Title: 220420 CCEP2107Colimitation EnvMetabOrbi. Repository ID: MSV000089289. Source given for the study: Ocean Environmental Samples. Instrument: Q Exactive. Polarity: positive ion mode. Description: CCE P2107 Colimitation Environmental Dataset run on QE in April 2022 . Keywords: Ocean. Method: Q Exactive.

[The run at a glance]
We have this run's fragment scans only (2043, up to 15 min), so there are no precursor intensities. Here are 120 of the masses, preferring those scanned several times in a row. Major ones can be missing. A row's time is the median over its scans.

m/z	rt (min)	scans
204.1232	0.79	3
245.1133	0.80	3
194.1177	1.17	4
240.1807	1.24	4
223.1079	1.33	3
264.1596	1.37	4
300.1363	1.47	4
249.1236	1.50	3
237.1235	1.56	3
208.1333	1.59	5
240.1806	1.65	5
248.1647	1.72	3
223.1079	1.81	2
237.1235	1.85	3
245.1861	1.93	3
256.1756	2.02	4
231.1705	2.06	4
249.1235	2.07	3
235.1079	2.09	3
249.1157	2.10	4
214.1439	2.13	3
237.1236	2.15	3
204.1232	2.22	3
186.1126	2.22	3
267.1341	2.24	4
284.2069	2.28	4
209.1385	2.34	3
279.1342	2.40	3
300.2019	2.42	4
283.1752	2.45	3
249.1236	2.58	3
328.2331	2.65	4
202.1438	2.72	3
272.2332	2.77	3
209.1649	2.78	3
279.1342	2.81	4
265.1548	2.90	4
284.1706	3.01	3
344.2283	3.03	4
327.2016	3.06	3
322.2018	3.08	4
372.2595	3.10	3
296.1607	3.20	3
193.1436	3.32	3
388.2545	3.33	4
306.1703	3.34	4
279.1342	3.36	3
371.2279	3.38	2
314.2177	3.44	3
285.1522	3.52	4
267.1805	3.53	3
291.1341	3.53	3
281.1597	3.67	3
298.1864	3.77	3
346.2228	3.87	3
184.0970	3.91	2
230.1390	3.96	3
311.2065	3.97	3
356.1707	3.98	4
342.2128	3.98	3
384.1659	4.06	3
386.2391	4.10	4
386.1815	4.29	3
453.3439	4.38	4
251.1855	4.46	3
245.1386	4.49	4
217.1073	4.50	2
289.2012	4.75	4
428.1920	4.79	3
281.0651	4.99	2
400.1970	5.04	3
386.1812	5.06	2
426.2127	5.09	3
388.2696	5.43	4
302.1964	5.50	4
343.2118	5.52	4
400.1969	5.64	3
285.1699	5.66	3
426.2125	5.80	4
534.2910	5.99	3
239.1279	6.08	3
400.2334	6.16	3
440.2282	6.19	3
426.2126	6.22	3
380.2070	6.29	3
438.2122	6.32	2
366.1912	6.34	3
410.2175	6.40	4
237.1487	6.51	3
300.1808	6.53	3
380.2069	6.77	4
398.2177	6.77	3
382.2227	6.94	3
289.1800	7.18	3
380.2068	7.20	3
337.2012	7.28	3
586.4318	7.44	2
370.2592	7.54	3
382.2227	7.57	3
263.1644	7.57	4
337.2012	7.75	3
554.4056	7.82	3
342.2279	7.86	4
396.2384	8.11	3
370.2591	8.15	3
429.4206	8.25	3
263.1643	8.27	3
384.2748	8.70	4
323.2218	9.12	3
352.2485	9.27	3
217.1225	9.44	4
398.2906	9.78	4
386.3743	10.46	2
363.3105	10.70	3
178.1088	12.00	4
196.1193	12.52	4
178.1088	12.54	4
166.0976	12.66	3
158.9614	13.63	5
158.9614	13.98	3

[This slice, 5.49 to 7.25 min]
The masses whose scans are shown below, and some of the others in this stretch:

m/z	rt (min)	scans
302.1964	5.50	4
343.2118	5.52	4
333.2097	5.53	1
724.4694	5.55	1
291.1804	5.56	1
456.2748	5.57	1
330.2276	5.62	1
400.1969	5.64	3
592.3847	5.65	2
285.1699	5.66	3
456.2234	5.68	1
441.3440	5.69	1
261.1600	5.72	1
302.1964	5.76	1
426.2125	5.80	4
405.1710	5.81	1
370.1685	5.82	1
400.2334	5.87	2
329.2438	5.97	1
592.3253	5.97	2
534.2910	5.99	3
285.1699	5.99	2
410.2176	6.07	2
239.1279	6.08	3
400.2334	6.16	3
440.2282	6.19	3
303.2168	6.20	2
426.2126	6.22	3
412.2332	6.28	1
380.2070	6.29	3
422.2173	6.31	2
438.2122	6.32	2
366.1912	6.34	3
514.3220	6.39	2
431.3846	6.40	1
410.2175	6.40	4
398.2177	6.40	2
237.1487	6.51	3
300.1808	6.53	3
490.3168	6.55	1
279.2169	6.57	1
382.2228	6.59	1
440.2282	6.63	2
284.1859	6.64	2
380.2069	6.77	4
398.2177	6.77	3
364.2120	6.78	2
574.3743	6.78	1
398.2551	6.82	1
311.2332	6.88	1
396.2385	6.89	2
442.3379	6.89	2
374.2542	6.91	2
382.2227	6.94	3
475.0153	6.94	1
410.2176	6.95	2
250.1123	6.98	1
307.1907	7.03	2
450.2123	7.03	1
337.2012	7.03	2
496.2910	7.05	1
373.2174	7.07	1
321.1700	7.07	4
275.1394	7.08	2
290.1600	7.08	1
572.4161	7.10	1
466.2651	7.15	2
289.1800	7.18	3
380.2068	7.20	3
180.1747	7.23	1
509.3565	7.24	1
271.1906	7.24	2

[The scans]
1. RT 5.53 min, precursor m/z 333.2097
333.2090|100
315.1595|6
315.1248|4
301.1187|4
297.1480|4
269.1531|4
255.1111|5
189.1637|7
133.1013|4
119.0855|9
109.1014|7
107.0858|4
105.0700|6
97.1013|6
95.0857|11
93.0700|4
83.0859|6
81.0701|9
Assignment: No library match. Formula candidates: C17H33O4S+, score 0.50. Fragments with one fitting formula: 119.0855 C9H11+, 109.1014 C8H13+, 107.0858 C8H11+, 105.0700 C8H9+, 97.1013 C7H13+, 95.0857 C7H11+, 93.0700 C7H9+, 83.0859 C6H11+, 81.0701 C6H9+.

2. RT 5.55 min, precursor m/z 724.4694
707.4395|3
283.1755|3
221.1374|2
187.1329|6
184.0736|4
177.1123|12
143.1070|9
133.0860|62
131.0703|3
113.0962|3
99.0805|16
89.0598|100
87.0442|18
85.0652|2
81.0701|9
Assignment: Likely formula C32H66O16 ([M+NH4]+, ion C32H70NO16+).
Assigned peaks: 187.1329: C10H19O3+; 177.1123: C8H17O4+; 143.1070: C8H15O2+; 99.0805: C6H11O+; 89.0598: C4H9O2+; 87.0442: C4H7O2+; 81.0701: C6H9+

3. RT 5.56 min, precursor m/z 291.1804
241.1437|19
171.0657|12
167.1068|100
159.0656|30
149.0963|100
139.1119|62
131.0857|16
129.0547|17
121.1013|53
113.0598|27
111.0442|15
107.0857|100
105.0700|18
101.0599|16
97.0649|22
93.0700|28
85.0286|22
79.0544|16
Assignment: Likely formula C14H26O6 ([M+H]+, ion C14H27O6+).
Assigned peaks: 241.1437: C13H21O4+; 159.0656: C7H11O4+ (C7H16O2 lost); 149.0963: C10H13O+; 139.1119: C9H15O+ (C5H12O5 lost); 131.0857: C10H11+; 129.0547: C6H9O3+ (C8H18O3 lost); 113.0598: C6H9O2+ (C8H18O4 lost); 111.0442: C6H7O2+; 107.0857: C8H11+; 105.0700: C8H9+; 101.0599: C5H9O2+ (C9H18O4 lost); 97.0649: C6H9O+ (C8H18O5 lost); 93.0700: C7H9+; 85.0286: C4H5O2+; 79.0544: C6H7+

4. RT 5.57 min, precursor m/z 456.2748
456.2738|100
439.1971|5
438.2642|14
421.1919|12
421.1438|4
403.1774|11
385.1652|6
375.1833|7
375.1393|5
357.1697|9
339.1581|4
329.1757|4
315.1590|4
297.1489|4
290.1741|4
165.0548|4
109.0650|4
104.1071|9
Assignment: Best ion formula, uncertain: C27H38NO5+.
Assigned peaks: 456.2738: precursor; 438.2642: C27H36NO4+ (H2O lost); 357.1697: C21H25O5+ (C6H13N lost); 329.1757: C20H25O4+ (C7H13NO lost); 315.1590: C19H23O4+ (C8H15NO lost); 297.1489: C19H21O3+ (C8H17NO2 lost); 165.0548: C9H9O3+; 109.0650: C7H9O+; 104.1071: C5H14NO+

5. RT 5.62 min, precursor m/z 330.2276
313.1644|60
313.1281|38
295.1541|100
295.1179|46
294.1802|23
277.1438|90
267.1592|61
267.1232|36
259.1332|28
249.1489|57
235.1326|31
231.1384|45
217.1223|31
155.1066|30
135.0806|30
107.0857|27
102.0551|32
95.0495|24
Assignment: Best ion formula, uncertain: C17H32NO5+.
Assigned peaks: 267.1592: C15H23O4+; 249.1489: C15H21O3+; 235.1326: C14H19O3+; 231.1384: C15H19O2+; 217.1223: C14H17O2+; 155.1066: C9H15O2+ (C8H17NO3 lost); 135.0806: C9H11O+; 107.0857: C8H11+; 95.0495: C6H7O+

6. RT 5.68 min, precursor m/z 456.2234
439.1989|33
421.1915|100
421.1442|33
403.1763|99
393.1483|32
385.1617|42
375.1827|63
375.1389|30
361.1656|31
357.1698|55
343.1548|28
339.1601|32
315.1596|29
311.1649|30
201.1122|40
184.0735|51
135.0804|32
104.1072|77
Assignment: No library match. No formula scored well. Fragments with one fitting formula: 135.0804 C9H11O+, 104.1072 C5H14NO+. Possible markers: 104.1072 (choline).

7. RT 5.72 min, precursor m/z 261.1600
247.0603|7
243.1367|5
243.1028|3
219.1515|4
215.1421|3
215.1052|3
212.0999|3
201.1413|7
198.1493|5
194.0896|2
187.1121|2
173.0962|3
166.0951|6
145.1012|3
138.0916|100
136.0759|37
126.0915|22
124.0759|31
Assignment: Likely formula C15H20N2O2 ([M+H]+, ion C15H21N2O2+).
Assigned peaks: 138.0916: C8H12NO+ (C7H9NO lost); 136.0759: C8H10NO+ (C7H11NO lost); 126.0915: C7H12NO+ (C8H9NO lost); 124.0759: C7H10NO+ (C8H11NO lost)

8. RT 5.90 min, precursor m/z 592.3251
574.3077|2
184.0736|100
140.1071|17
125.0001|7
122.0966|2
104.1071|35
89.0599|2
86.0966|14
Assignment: [M+H]+ of C28H50NO10P; a weak lead is 2-(prostaglandin H2)-glycero-3-phosphocholine, CCCCCC(O)C=CC1C2CC(OO2)C1CC=CCCCC(=O)OC(CO)COP(=O)([O-])OCC[N+](C)(C)C or something close to it. This scan alone may not settle the call.
Assigned peaks: 184.0736: C5H15NO4P+; 140.1071: C8H14NO+; 125.0001: C2H6O4P+; 104.1071: C5H14NO+; 86.0966: C5H12N+
Ranked candidates for C28H50NO10P [M+H]+: 2-(prostaglandin H2)-glycero-3-phosphocholine, CCCCCC(O)C=CC1C2CC(OO2)C1CC=CCCCC(=O)OC(CO)COP(=O)([O-])OCC[N+](C)(C)C (15%); 2-(prostaglandin E2)-glycero-3-phosphocholine, CCCCCC(O)C=CC1C(O)CC(=O)C1CC=CCCCC(=O)OC(CO)COP(=O)([O-])OCC[N+](C)(C)C (11%); none of these (74%)

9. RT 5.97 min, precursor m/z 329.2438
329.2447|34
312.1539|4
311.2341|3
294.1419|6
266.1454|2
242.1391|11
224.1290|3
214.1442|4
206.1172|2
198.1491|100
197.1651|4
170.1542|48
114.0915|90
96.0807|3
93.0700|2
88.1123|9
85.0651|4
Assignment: Likely formula C17H32N2O4 ([M+H]+, ion C17H33N2O4+).
Assigned peaks: 329.2447: precursor; 242.1391: C12H20NO4+ (C5H13N lost); 214.1442: C11H20NO3+ (C6H13NO lost); 198.1491: C11H20NO2+ (C6H13NO2 lost); 197.1651: C11H21N2O+ (C6H12O3 lost); 170.1542: C10H20NO+ (C7H13NO3 lost); 114.0915: C6H12NO+; 88.1123: C5H14N+
Ranked candidates for C17H32N2O4 [M+H]+: CCCCCNC(=O)CCCCC(=O)NCCCCCC(=O)O (in silico) (21%); none of these (79%)

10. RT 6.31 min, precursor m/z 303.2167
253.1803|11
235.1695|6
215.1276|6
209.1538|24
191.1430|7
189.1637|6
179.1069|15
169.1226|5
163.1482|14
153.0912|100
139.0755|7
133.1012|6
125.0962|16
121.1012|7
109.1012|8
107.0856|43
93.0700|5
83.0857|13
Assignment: Likely formula C16H30O5 ([M+H]+, ion C16H31O5+).
Assigned peaks: 253.1803: C15H25O3+; 235.1695: C15H23O2+; 215.1276: C11H19O4+ (C5H12O lost); 209.1538: C13H21O2+; 191.1430: C13H19O+; 189.1637: C14H21+; 169.1226: C10H17O2+ (C6H14O3 lost); 163.1482: C12H19+; 153.0912: C9H13O2+; 139.0755: C8H11O2+; 125.0962: C8H13O+ (C8H18O4 lost); 109.1012: C8H13+ (C8H18O5 lost); 107.0856: C8H11+; 93.0700: C7H9+; 83.0857: C6H11+

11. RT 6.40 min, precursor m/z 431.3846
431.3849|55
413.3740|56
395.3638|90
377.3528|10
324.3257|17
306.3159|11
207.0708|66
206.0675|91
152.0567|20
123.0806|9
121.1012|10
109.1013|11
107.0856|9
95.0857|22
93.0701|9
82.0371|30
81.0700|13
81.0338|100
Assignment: Likely formula C24H50N2O4 ([M+H]+, ion C24H51N2O4+).
Assigned peaks: 431.3849: precursor; 413.3740: C24H49N2O3+ (H2O lost); 395.3638: C24H47N2O2+ (2 H2O lost); 377.3528: C24H45N2O+ (3 H2O lost); 324.3257: C21H42NO+ (C3H9NO3 lost); 306.3159: C21H40N+; 123.0806: C8H11O+; 109.1013: C8H13+; 107.0856: C8H11+; 95.0857: C7H11+; 93.0701: C7H9+; 81.0700: C6H9+; 81.0338: C5H5O+

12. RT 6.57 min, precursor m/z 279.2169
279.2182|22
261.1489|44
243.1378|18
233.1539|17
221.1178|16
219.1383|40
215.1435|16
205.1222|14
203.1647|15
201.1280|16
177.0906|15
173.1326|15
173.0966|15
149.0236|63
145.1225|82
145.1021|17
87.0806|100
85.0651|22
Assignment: Likely formula C14H30O5 ([M+H]+, ion C14H31O5+).
Assigned peaks: 279.2182: precursor; 203.1647: C11H23O3+ (C3H8O2 lost); 145.1225: C8H17O2+ (C6H14O3 lost); 145.1021: C11H13+; 87.0806: C5H11O+ (C9H20O4 lost); 85.0651: C5H9O+
Ranked candidates for C14H30O5 [M+H]+: CCOCC(C)OCC(C)OCC(C)OCC(C)O (37%); 2-[2-[2-(2-ethoxypropoxy)propoxy]propoxy]propan-1-ol, CCOC(C)COC(C)COC(C)COC(C)CO (11%); none of these (52%)

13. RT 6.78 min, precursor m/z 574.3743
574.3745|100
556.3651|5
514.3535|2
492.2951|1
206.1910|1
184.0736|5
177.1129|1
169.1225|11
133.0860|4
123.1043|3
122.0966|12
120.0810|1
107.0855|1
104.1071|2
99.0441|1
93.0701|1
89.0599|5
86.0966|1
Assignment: Level 4: C33H52NO7+.
Assigned peaks: 574.3745: precursor; 556.3651: C33H50NO6+ (H2O lost); 514.3535: C31H48NO5+ (C2H4O2 lost); 492.2951: C27H42NO7+ (C6H10 lost); 206.1910: C14H24N+; 169.1225: C10H17O2+; 122.0966: C8H12N+; 120.0810: C8H10N+; 107.0855: C8H11+; 104.1071: C5H14NO+; 99.0441: C5H7O2+; 93.0701: C7H9+; 86.0966: C5H12N+

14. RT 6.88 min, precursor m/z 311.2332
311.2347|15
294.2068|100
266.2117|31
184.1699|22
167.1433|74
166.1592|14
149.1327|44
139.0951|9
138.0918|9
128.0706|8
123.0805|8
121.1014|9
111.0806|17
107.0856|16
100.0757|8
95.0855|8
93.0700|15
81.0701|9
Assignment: Best ion formula, uncertain: C17H31N2O3+.
Assigned peaks: 311.2347: precursor; 294.2068: C17H28NO3+ (NH3 lost); 266.2117: C16H28NO2+ (CH3NO lost); 184.1699: C11H22NO+ (C6H9NO2 lost); 167.1433: C11H19O+ (C6H12N2O2 lost); 166.1592: C11H20N+ (C6H11NO3 lost); 149.1327: C11H17+ (C6H14N2O3 lost); 138.0918: C8H12NO+ (C9H19NO2 lost); 128.0706: C6H10NO2+ (C11H21NO lost); 123.0805: C8H11O+ (C9H20N2O2 lost); 111.0806: C7H11O+; 107.0856: C8H11+; 100.0757: C5H10NO+; 95.0855: C7H11+; 93.0700: C7H9+; 81.0701: C6H9+

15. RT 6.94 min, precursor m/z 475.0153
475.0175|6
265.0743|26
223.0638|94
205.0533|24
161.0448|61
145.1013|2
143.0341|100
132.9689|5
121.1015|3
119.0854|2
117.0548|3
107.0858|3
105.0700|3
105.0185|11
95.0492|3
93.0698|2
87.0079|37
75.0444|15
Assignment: Likely metal adduct ion.

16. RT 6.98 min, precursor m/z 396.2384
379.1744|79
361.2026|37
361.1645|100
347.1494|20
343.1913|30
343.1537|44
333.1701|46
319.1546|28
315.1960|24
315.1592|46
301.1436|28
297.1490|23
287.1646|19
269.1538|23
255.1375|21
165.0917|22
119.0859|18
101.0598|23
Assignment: Likely formula C21H30O6 ([M+NH4]+, ion C21H34NO6+).
Assigned peaks: 343.1913: C21H27O4+ (2 H2O + NH3 lost); 333.1701: C19H25O5+; 319.1546: C18H23O5+; 315.1960: C20H27O3+; 315.1592: C19H23O4+; 301.1436: C18H21O4+; 297.1490: C19H21O3+; 287.1646: C18H23O3+; 269.1538: C18H21O2+; 165.0917: C10H13O2+; 119.0859: C9H11+; 101.0598: C5H9O2+

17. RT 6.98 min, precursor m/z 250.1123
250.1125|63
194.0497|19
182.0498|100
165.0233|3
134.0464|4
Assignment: Tentatively N-(3-methylbut-2-enyl)-2-methylsulfanyl-7H-purin-6-amine, CSc1nc(NCC=C(C)C)c2[nH]cnc2n1 (C11H15N5S, [M+H]+).
Assigned peaks: 250.1125: precursor; 194.0497: C7H8N5S+ (C4H8 lost); 182.0498: C6H8N5S+ (C5H8 lost)
Ranked candidates for C11H15N5S [M+H]+: N-(3-methylbut-2-enyl)-2-methylsulfanyl-7H-purin-6-amine, CSc1nc(NCC=C(C)C)c2[nH]cnc2n1 (61%); none of these (39%)

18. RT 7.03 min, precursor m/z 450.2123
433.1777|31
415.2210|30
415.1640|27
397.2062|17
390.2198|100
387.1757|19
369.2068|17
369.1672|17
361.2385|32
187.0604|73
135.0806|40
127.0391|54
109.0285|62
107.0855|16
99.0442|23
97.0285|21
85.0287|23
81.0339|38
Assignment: Likely formula C23H28O8 ([M+NH4]+, ion C23H32NO8+).
Assigned peaks: 187.0604: C8H11O5+; 135.0806: C9H11O+; 127.0391: C6H7O3+; 109.0285: C6H5O2+; 107.0855: C8H11+; 99.0442: C5H7O2+; 97.0285: C5H5O2+; 85.0287: C4H5O2+; 81.0339: C5H5O+

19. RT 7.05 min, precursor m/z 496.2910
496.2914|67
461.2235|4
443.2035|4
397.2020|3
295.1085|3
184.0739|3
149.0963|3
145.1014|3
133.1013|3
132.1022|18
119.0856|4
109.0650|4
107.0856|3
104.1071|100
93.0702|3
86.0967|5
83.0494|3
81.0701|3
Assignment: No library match. Formula candidates: C26H42NO8+, score 0.75. Fragments with one fitting formula: 132.1022 C6H14NO2+, 104.1071 C5H14NO+. Possible markers: 104.1071 (choline).

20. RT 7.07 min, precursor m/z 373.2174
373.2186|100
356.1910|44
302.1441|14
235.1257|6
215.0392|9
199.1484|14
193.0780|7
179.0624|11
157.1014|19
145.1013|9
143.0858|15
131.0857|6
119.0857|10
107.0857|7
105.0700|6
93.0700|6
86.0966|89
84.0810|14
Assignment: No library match. No formula scored well. Losses from the precursor: NH3 to 356.1910. Fragments with one fitting formula: 157.1014 C12H13+, 145.1013 C11H13+, 143.0858 C11H11+, 131.0857 C10H11+, 119.0857 C9H11+, 107.0857 C8H11+, 105.0700 C8H9+, 93.0700 C7H9+, 86.0966 C5H12N+, 84.0810 C5H10N+. Possible markers: 86.0966 (leucine or isoleucine immonium), 84.0810 (lysine or pipecolate immonium).

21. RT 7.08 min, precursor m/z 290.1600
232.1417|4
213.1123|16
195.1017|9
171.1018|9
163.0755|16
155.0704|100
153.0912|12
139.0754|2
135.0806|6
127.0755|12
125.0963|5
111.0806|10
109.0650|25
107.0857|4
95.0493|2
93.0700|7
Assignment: Likely formula C13H20O6 ([M+NH4]+, ion C13H24NO6+).
Assigned peaks: 213.1123: C11H17O4+ (C2H7NO2 lost); 195.1017: C11H15O3+; 171.1018: C9H15O3+ (C4H9NO3 lost); 163.0755: C10H11O2+; 155.0704: C8H11O3+ (C5H13NO3 lost); 153.0912: C9H13O2+ (C4H11NO4 lost); 135.0806: C9H11O+; 127.0755: C7H11O2+ (C6H13NO4 lost); 125.0963: C8H13O+ (C5H11NO5 lost); 111.0806: C7H11O+ (C6H13NO5 lost); 109.0650: C7H9O+ (C6H15NO5 lost); 107.0857: C8H11+ (C5H13NO6 lost); 93.0700: C7H9+ (C6H15NO6 lost)

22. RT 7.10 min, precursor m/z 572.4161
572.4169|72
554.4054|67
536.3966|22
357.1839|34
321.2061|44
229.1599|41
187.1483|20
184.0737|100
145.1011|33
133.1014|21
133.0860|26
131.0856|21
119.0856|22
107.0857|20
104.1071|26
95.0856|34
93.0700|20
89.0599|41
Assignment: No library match. No formula scored well. Losses from the precursor: H2O to 554.4054. Fragments with one fitting formula: 145.1011 C11H13+, 131.0856 C10H11+, 119.0856 C9H11+, 107.0857 C8H11+, 104.1071 C5H14NO+, 95.0856 C7H11+, 93.0700 C7H9+, 89.0599 C4H9O2+. Possible markers: 104.1071 (choline), 89.0599 (polyethylene glycol unit).

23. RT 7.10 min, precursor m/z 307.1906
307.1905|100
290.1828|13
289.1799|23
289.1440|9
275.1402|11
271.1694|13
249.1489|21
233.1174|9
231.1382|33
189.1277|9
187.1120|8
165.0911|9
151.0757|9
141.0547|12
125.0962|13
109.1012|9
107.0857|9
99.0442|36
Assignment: Ion formula C18H27O4+; adduct and structure open.
Assigned peaks: 307.1905: precursor; 289.1799: C18H25O3+ (H2O lost); 271.1694: C18H23O2+ (2 H2O lost); 249.1489: C15H21O3+ (C3H6O lost); 233.1174: C14H17O3+ (C4H10O lost); 231.1382: C15H19O2+ (C3H8O2 lost); 189.1277: C13H17O+ (C5H10O3 lost); 187.1120: C13H15O+ (C5H12O3 lost); 165.0911: C10H13O2+ (C8H14O2 lost); 151.0757: C9H11O2+ (C9H16O2 lost); 141.0547: C7H9O3+ (C11H18O lost); 125.0962: C8H13O+ (C10H14O3 lost); 109.1012: C8H13+ (C10H14O4 lost); 107.0857: C8H11+; 99.0442: C5H7O2+

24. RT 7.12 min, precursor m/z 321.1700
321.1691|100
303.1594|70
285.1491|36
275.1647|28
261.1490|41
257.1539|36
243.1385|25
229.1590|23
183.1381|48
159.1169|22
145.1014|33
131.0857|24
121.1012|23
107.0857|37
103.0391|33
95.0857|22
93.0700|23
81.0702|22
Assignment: Ion formula C18H25O5+; adduct and structure open.
Assigned peaks: 321.1691: precursor; 303.1594: C18H23O4+ (H2O lost); 285.1491: C18H21O3+ (2 H2O lost); 275.1647: C17H23O3+ (CH2O2 lost); 261.1490: C16H21O3+ (C2H4O2 lost); 257.1539: C17H21O2+ (CH2O2 + H2O lost); 243.1385: C16H19O2+ (C2H6O3 lost); 229.1590: C16H21O+ (C2H4O4 lost); 183.1381: C11H19O2+ (C7H6O3 lost); 159.1169: C12H15+ (C6H10O5 lost); 145.1014: C11H13+ (C7H12O5 lost); 131.0857: C10H11+ (C8H14O5 lost); 107.0857: C8H11+; 103.0391: C4H7O3+; 95.0857: C7H11+; 93.0700: C7H9+; 81.0702: C6H9+

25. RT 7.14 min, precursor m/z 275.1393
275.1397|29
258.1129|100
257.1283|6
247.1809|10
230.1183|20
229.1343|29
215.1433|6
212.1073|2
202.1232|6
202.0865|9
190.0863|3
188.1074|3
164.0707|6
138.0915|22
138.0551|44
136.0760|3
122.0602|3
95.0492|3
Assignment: Ion formula C15H19N2O3+; adduct and structure open.
Assigned peaks: 275.1397: precursor; 258.1129: C15H16NO3+ (NH3 lost); 257.1283: C15H17N2O2+ (H2O lost); 230.1183: C14H16NO2+ (CH3NO lost); 229.1343: C14H17N2O+ (CH2O2 lost); 202.1232: C13H16NO+ (C2H3NO2 lost); 202.0865: C12H12NO2+ (C3H7NO lost); 164.0707: C9H10NO2+ (C6H9NO lost); 138.0915: C8H12NO+ (C7H7NO2 lost); 138.0551: C7H8NO2+ (C8H11NO lost)

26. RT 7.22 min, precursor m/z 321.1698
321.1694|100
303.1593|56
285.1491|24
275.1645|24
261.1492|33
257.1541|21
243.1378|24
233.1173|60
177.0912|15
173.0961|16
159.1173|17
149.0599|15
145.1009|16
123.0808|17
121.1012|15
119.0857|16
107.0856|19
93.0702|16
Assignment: Likely formula C18H24O5 ([M+H]+, ion C18H25O5+).
Assigned peaks: 321.1694: precursor; 303.1593: C18H23O4+ (H2O lost); 285.1491: C18H21O3+ (2 H2O lost); 275.1645: C17H23O3+ (CH2O2 lost); 261.1492: C16H21O3+ (C2H4O2 lost); 257.1541: C17H21O2+ (CH2O2 + H2O lost); 243.1378: C16H19O2+ (C2H6O3 lost); 233.1173: C14H17O3+ (C4H8O2 lost); 177.0912: C11H13O2+ (C7H12O3 lost); 173.0961: C12H13O+ (C6H12O4 lost); 159.1173: C12H15+ (C6H10O5 lost); 149.0599: C9H9O2+ (C9H16O3 lost); 145.1009: C11H13+ (C7H12O5 lost); 123.0808: C8H11O+ (C10H14O4 lost); 119.0857: C9H11+; 107.0856: C8H11+; 93.0702: C7H9+

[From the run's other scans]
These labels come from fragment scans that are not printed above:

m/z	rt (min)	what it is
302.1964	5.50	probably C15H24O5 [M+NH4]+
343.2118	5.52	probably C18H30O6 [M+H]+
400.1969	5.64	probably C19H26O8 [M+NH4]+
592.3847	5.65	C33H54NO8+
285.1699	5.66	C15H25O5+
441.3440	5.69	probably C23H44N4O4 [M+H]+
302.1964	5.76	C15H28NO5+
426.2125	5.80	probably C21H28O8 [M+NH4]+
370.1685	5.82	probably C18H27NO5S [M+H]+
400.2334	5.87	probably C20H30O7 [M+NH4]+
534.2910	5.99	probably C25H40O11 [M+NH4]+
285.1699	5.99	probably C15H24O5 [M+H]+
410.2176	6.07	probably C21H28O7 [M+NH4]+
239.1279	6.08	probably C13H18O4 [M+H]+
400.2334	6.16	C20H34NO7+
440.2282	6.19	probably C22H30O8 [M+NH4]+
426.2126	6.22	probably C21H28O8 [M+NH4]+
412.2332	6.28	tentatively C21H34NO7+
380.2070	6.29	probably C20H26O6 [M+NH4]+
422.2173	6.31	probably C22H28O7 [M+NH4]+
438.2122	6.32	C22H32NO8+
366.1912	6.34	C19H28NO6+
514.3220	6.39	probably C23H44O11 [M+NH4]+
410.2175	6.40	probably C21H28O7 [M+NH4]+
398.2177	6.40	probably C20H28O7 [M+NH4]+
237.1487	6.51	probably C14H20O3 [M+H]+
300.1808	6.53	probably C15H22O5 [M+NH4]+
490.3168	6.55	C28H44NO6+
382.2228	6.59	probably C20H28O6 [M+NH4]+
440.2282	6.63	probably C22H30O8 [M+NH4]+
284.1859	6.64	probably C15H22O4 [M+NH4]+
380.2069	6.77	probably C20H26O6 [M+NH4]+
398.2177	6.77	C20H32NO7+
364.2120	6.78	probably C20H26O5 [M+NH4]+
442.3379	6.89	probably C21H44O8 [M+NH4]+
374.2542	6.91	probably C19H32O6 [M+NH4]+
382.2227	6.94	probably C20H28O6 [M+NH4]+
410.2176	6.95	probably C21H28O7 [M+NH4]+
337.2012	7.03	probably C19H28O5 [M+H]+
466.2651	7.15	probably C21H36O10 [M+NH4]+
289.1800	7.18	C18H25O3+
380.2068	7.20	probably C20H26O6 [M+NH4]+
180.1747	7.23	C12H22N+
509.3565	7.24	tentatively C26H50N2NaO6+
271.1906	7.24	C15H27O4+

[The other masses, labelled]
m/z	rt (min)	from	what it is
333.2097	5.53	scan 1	unlabelled
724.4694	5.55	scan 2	probably C32H66O16 [M+NH4]+, in a PEG-type series, so probably a contaminant
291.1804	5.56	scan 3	probably C14H26O6 [M+H]+
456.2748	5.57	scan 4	tentatively C27H38NO5+
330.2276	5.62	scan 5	tentatively C17H32NO5+
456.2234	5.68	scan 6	unlabelled
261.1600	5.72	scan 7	probably C15H20N2O2 [M+H]+
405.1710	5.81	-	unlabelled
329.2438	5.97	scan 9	probably C17H32N2O4 [M+H]+
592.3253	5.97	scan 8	tentatively 2-(prostaglandin H2)-glycero-3-phosphocholine or an isomer, C28H50NO10P [M+H]+
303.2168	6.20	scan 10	probably C16H30O5 [M+H]+
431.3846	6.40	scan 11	probably C24H50N2O4 [M+H]+
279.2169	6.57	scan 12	probably C14H30O5 [M+H]+
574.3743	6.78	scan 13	C33H52NO7+
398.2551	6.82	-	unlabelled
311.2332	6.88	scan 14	tentatively C17H31N2O3+
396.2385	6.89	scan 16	probably C21H30O6 [M+NH4]+
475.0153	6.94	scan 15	probably a metal adduct ion
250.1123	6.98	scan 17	tentatively N-(3-methylbut-2-enyl)-2-methylsulfanyl-7H-purin-6-amine, C11H15N5S [M+H]+
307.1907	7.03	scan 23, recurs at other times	C18H27O4+ (perhaps background, or a peak's tail)
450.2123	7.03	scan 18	probably C23H28O8 [M+NH4]+
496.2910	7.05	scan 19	unlabelled
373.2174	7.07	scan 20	unlabelled
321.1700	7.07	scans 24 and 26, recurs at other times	probably C18H24O5 [M+H]+ (perhaps background, or a peak's tail)
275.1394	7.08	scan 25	C15H19N2O3+
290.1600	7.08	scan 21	probably C13H20O6 [M+NH4]+
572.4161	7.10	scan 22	unlabelled